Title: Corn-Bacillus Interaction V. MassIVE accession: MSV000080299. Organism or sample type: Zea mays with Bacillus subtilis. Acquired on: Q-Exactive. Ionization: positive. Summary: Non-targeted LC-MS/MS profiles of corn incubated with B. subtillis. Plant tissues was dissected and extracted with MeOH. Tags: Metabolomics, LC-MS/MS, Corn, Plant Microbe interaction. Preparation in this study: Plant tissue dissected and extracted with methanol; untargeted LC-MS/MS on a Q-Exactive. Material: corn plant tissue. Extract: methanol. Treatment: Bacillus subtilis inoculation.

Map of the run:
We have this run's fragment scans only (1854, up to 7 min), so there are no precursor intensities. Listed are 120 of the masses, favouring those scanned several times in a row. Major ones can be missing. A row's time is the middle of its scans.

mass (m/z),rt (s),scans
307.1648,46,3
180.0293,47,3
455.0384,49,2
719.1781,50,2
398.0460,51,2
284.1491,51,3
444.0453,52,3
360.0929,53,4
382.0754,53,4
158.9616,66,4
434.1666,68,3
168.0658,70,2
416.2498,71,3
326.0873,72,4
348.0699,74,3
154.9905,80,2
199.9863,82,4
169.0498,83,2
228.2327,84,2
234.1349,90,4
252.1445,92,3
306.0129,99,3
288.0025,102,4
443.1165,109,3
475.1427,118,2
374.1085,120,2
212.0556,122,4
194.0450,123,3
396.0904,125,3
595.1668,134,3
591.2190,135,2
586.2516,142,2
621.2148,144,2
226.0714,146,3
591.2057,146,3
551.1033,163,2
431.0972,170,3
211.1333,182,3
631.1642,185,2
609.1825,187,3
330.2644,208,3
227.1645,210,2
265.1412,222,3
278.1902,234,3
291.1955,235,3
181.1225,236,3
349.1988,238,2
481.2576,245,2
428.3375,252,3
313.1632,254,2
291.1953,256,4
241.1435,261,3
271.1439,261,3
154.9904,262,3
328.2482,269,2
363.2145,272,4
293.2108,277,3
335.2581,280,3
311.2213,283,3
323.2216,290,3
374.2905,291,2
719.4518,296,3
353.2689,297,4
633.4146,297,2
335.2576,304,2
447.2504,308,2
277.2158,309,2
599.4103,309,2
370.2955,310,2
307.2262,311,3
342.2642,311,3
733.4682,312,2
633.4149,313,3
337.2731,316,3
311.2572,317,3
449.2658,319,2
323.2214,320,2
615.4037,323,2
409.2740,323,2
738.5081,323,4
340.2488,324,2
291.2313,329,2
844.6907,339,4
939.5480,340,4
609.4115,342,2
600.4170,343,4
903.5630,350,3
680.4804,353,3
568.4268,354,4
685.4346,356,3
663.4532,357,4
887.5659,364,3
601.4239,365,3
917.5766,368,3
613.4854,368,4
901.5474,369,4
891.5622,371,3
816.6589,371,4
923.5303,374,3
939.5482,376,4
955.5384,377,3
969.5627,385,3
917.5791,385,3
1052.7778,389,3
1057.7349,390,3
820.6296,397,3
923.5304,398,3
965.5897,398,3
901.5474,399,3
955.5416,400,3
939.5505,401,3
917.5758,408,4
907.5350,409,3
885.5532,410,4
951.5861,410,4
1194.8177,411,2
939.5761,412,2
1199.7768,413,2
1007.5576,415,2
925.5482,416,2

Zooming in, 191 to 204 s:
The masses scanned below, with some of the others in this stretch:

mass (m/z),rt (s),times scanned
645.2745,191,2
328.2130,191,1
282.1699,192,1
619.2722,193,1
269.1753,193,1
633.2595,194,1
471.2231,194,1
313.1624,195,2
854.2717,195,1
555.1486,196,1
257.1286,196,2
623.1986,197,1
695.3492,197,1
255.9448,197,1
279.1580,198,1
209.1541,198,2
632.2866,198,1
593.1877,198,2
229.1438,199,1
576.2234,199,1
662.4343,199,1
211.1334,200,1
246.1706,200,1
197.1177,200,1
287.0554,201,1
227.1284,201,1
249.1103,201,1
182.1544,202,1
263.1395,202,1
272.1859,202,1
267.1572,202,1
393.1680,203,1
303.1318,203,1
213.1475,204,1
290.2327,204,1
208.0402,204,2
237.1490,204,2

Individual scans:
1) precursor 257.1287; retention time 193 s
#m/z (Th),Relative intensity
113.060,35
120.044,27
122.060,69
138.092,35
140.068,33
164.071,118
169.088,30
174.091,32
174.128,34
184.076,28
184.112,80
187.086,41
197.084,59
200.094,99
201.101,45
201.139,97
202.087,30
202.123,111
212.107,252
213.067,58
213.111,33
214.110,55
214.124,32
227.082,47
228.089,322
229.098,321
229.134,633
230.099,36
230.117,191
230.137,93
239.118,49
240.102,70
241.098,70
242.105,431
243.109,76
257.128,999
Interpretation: Composition C15H17N2O2+; not identified further.
Peaks: 113.060: C6H9O2+; 120.044: C7H6NO+; 122.060: C7H8NO+; 138.092: C8H12NO+; 164.071: C9H10NO2+; 174.091: C11H12NO+; 174.128: C12H16N+; 184.076: C12H10NO+; 184.112: C13H14N+; 187.086: C11H11N2O+; 200.094: C12H12N2O+•; 201.139: C13H17N2+; 202.087: C12H12NO2+; 202.123: C13H16NO+; 212.107: C14H14NO+; 213.067: C12H9N2O2+; 227.082: C13H11N2O2+; 228.089: C13H12N2O2+•; 229.098: C13H13N2O2+; 229.134: C14H17N2O+; 230.117: C14H16NO2+; 239.118: C15H15N2O+; 240.102: C15H14NO2+; 241.098: C14H13N2O2+; 242.105: C14H14N2O2+•; 257.128: precursor

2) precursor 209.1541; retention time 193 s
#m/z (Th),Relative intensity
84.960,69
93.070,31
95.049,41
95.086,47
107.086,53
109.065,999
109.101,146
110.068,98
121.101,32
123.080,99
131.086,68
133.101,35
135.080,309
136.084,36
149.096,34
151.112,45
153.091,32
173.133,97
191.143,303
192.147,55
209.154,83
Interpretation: C13H21O2+; most likely C13H20O2 as [M+H]+. No structure assigned.
Peaks: 95.049: C6H7O+; 95.086: C7H11+; 107.086: C8H11+; 109.065: C7H9O+; 109.101: C8H13+; 123.080: C8H11O+; 131.086: C10H11+; 135.080: C9H11O+; 151.112: C10H15O+; 173.133: C13H17+; 191.143: C13H19O+; 209.154: precursor

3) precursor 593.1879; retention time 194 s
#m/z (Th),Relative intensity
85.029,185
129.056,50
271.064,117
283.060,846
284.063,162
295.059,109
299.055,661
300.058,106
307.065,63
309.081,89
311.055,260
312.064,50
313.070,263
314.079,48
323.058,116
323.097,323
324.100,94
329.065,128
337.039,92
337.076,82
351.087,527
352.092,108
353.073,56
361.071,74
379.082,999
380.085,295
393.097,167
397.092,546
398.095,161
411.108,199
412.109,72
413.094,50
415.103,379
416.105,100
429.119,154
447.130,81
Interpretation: C28H33O14+; most likely C28H32O14 as [M+H]+. No structure assigned.
Peaks: 85.029: C4H5O2+; 283.060: C16H11O5+; 295.059: C17H11O5+; 299.055: C16H11O6+; 307.065: C11H15O10+; 309.081: C11H17O10+; 311.055: C17H11O6+; 313.070: C17H13O6+; 323.097: C12H19O10+; 329.065: C17H13O7+; 337.039: C11H13O12+; 337.076: C12H17O11+; 351.087: C20H15O6+; 353.073: C12H17O12+; 397.092: C21H17O8+; 411.108: C22H19O8+; 413.094: C14H21O14+; 415.103: C21H19O9+; 429.119: C22H21O9+; 447.130: C22H23O10+

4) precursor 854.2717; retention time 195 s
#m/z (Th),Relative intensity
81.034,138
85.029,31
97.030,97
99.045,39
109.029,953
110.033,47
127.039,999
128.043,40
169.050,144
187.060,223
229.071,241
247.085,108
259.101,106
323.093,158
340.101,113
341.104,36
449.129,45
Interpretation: Best ion formula, uncertain: C38H48NO21+.
Peaks: 81.034: C5H5O+; 109.029: C6H5O2+; 127.039: C6H7O3+; 169.050: C8H9O4+; 187.060: C8H11O5+; 229.071: C10H13O6+; 247.085: C13H13NO4+•; 259.101: C8H19O9+; 323.093: C19H15O5+; 340.101: C15H18NO8+; 449.129: C18H25O13+

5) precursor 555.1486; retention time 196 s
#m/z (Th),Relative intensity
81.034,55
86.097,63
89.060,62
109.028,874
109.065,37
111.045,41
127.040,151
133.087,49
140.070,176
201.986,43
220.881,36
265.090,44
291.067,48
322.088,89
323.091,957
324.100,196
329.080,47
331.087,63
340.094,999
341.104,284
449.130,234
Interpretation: By mass alone: 89.060 C4H9O2+, 86.097 C5H12N+, 81.034 C5H5O+. No formula scored well. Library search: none.

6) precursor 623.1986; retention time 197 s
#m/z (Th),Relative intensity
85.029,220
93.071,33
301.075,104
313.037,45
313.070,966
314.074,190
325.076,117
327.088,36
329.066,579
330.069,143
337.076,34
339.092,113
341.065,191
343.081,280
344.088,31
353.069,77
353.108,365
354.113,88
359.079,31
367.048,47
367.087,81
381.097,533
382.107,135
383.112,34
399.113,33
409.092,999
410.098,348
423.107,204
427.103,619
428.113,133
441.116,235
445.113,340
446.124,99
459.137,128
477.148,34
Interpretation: C29H35O15+; most likely C29H34O15 as [M+H]+. No structure assigned.
Peaks: 85.029: C4H5O2+; 301.075: C9H17O11+; 313.070: C17H13O6+; 325.076: C11H17O11+; 329.066: C17H13O7+; 339.092: C12H19O11+; 341.065: C18H13O7+; 343.081: C18H15O7+; 353.108: C13H21O11+; 367.087: C13H19O12+; 381.097: C21H17O7+; 382.107: C21H18O7+•; 427.103: C22H19O9+; 441.116: C23H21O9+; 445.113: C22H21O10+; 459.137: C16H27O15+

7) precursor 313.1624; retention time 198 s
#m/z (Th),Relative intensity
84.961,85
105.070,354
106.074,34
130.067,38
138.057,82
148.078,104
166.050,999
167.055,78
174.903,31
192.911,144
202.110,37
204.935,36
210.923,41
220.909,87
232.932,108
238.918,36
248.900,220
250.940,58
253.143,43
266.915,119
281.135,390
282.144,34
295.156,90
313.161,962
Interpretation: Best ion formula, uncertain: C14H26NaO6+. This scan alone may not settle the call.

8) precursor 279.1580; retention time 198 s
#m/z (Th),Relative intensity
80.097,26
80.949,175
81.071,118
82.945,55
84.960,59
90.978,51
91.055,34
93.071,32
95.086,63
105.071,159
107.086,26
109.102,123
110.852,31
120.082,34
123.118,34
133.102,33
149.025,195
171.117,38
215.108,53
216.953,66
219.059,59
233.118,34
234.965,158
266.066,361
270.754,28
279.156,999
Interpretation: By mass alone: 171.117 C13H15+, 133.102 C10H13+, 123.118 C9H15+, 120.082 C8H10N+, 107.086 C8H11+, 95.086 C7H11+, 93.071 C7H9+, 81.071 C6H9+. No formula scored well. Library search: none.

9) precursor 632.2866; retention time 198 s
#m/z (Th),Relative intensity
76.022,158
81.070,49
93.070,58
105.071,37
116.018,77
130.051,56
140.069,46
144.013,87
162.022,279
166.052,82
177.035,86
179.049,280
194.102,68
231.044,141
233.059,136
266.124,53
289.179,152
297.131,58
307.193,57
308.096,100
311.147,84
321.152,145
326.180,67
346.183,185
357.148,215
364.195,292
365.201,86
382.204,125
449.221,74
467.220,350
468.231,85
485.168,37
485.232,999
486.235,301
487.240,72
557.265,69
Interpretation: C28H46N3O11S+; most likely C28H45N3O11S as [M+H]+. No structure assigned. This scan alone may not settle the call.
Peaks: 76.022: C2H6NS+; 81.070: C6H9+; 93.070: C7H9+; 162.022: C5H8NO3S+; 194.102: C7H16NO5+; 266.124: C10H20NO7+; 289.179: C18H25O3+; 307.193: C15H31O4S+; 321.152: C18H25O3S+; 357.148: C16H25N2O5S+; 382.204: C20H32NO4S+; 449.221: C21H37O8S+; 468.231: C26H34N3O3S+; 485.232: C23H37N2O7S+

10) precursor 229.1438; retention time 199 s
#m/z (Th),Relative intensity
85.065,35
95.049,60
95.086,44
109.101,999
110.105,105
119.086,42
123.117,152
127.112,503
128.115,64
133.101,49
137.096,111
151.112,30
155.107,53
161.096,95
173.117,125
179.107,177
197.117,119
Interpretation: C12H21O4+; most likely C12H20O4 as [M+H]+. No structure assigned.
Peaks: 95.049: C6H7O+; 95.086: C7H11+; 109.101: C8H13+; 119.086: C9H11+; 123.117: C9H15+; 127.112: C8H15O+; 133.101: C10H13+; 137.096: C9H13O+; 155.107: C9H15O2+; 161.096: C11H13O+; 173.117: C9H17O3+; 179.107: C11H15O2+; 197.117: C11H17O3+

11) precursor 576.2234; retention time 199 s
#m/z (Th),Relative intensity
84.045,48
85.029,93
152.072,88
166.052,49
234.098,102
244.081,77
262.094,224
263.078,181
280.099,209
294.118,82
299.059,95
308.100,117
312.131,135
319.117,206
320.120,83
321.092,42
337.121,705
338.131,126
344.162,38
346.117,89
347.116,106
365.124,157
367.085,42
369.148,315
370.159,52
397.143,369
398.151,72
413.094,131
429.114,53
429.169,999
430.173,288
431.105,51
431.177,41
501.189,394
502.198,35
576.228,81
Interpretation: Losses from the precursor: C2H5NO2 to 501.189. By mass alone: 85.029 C4H5O2+. No formula scored well. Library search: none.

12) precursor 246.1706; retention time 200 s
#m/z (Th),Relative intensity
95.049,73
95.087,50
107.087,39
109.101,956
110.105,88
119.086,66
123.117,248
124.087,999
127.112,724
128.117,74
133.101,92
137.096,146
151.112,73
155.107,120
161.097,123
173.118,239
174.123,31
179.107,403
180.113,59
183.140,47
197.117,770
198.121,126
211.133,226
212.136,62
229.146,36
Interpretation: Comes out with scan 10, and the two masses fit one molecule, C12H20O4, as [M+H]+ there and [M+NH4]+ here. That would make the ion C12H24NO4+.
Peaks: 95.049: C6H7O+; 95.087: C7H11+; 109.101: C8H13+; 119.086: C9H11+; 123.117: C9H15+; 127.112: C8H15O+; 133.101: C10H13+; 137.096: C9H13O+; 151.112: C10H15O+; 155.107: C9H15O2+; 161.097: C11H13O+; 173.118: C9H17O3+; 179.107: C11H15O2+; 197.117: C11H17O3+; 211.133: C12H19O3+

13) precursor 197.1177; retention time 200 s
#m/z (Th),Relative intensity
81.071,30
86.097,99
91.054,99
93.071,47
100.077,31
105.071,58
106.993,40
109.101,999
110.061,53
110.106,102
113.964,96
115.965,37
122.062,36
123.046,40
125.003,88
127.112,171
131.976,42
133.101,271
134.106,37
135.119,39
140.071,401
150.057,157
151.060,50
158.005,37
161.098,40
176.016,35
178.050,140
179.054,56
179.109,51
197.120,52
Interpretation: Composition C11H17O3+; not identified further.
Peaks: 91.054: C7H7+; 93.071: C7H9+; 109.101: C8H13+; 127.112: C8H15O+; 133.101: C10H13+

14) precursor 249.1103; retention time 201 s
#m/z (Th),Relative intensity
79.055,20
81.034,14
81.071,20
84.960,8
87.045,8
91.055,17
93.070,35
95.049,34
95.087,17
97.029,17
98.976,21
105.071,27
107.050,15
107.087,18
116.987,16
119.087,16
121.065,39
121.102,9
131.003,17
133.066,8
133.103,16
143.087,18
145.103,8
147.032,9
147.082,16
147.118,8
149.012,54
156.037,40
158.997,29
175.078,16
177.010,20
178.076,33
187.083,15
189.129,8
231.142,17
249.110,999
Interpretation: C12H18NaO4+; most likely C12H18O4 as [M+Na]+. No structure assigned.

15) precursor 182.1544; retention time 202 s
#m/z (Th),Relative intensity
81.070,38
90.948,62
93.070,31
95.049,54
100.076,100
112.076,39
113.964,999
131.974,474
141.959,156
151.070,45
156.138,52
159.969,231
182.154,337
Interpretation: Best ion formula, uncertain: C11H20NO+. This ion alone may not settle the call. Some main peaks are unassigned, so the spectrum may be mixed.

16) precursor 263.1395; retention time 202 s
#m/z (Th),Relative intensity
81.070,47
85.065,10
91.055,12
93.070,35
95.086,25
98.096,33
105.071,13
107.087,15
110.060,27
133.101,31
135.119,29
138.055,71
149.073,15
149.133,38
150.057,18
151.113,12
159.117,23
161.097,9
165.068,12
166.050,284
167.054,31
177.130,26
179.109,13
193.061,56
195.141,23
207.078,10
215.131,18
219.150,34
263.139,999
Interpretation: Best ion formula, uncertain: C14H19N2O3+. This scan alone may not settle the call.
Chance of each structure for C14H18N2O3 [M+H]+: Methohexital, C=CCC1(C(C)C#CCC)C(=O)NC(=O)N(C)C1=O, p=35%; none of these, p=65%
Peaks: 81.070: C6H9+; 91.055: C7H7+; 93.070: C7H9+; 95.086: C7H11+; 98.096: C6H12N+; 110.060: C6H8NO+; 133.101: C10H13+; 138.055: C7H8NO2+; 149.133: C11H17+; 159.117: C12H15+; 166.050: C8H8NO3+; 193.061: C9H9N2O3+; 219.150: C13H19N2O+; 263.139: precursor

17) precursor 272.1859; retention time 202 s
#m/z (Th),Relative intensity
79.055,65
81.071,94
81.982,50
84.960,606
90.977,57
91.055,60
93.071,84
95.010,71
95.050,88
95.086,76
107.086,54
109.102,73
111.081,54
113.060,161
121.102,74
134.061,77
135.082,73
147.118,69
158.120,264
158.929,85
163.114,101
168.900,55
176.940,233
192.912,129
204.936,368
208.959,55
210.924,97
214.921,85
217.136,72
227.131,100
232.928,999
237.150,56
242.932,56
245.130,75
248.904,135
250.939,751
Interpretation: Best ion formula, uncertain: C14H26NO4+. Some main peaks are unassigned, so the spectrum may be mixed.

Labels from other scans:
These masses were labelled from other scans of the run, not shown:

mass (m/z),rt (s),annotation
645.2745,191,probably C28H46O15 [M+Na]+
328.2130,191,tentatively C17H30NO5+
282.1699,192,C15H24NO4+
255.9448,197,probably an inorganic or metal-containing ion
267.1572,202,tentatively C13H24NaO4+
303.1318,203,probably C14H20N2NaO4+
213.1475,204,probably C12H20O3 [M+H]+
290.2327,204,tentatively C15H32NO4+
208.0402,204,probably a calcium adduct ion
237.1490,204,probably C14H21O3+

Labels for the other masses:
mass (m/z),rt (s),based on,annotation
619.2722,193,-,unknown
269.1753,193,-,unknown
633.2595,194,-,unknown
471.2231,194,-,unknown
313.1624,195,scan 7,tentatively C14H26NaO6+
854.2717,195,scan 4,tentatively C38H48NO21+
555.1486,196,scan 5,unknown
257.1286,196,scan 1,C15H17N2O2+
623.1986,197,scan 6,probably C29H34O15 [M+H]+
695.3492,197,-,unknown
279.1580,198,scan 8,unknown
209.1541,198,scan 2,probably C13H20O2 [M+H]+
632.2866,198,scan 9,probably C28H45N3O11S [M+H]+
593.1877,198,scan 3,probably C28H32O14 [M+H]+
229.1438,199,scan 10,probably C12H20O4 [M+H]+
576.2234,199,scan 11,unknown
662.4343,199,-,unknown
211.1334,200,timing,probably [M+H-H2O]+ of the molecule that gives 229.1438 (C12H20O4)
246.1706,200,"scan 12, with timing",probably [M+NH4]+ of the molecule that gives 229.1438 (C12H20O4)
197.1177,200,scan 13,C11H17O3+
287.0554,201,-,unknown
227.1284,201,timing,probably [M+H]+ of the molecule that gives 249.1103 (C12H18O4)
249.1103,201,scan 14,probably C12H18O4 [M+Na]+
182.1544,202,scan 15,tentatively C11H20NO+ (the spectrum may be mixed)
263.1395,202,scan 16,tentatively C14H19N2O3+
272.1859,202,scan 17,tentatively C14H26NO4+ (the spectrum may be mixed)
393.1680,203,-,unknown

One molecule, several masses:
- At 199 s, 3 masses probably come from one molecule, C12H20O4: 229.1438 [M+H]+, 246.1706 [M+NH4]+ and 211.1334 [M+H-H2O]+.
- At 201 s, 2 masses probably come from one molecule, C12H18O4: 249.1103 [M+Na]+ and 227.1284 [M+H]+.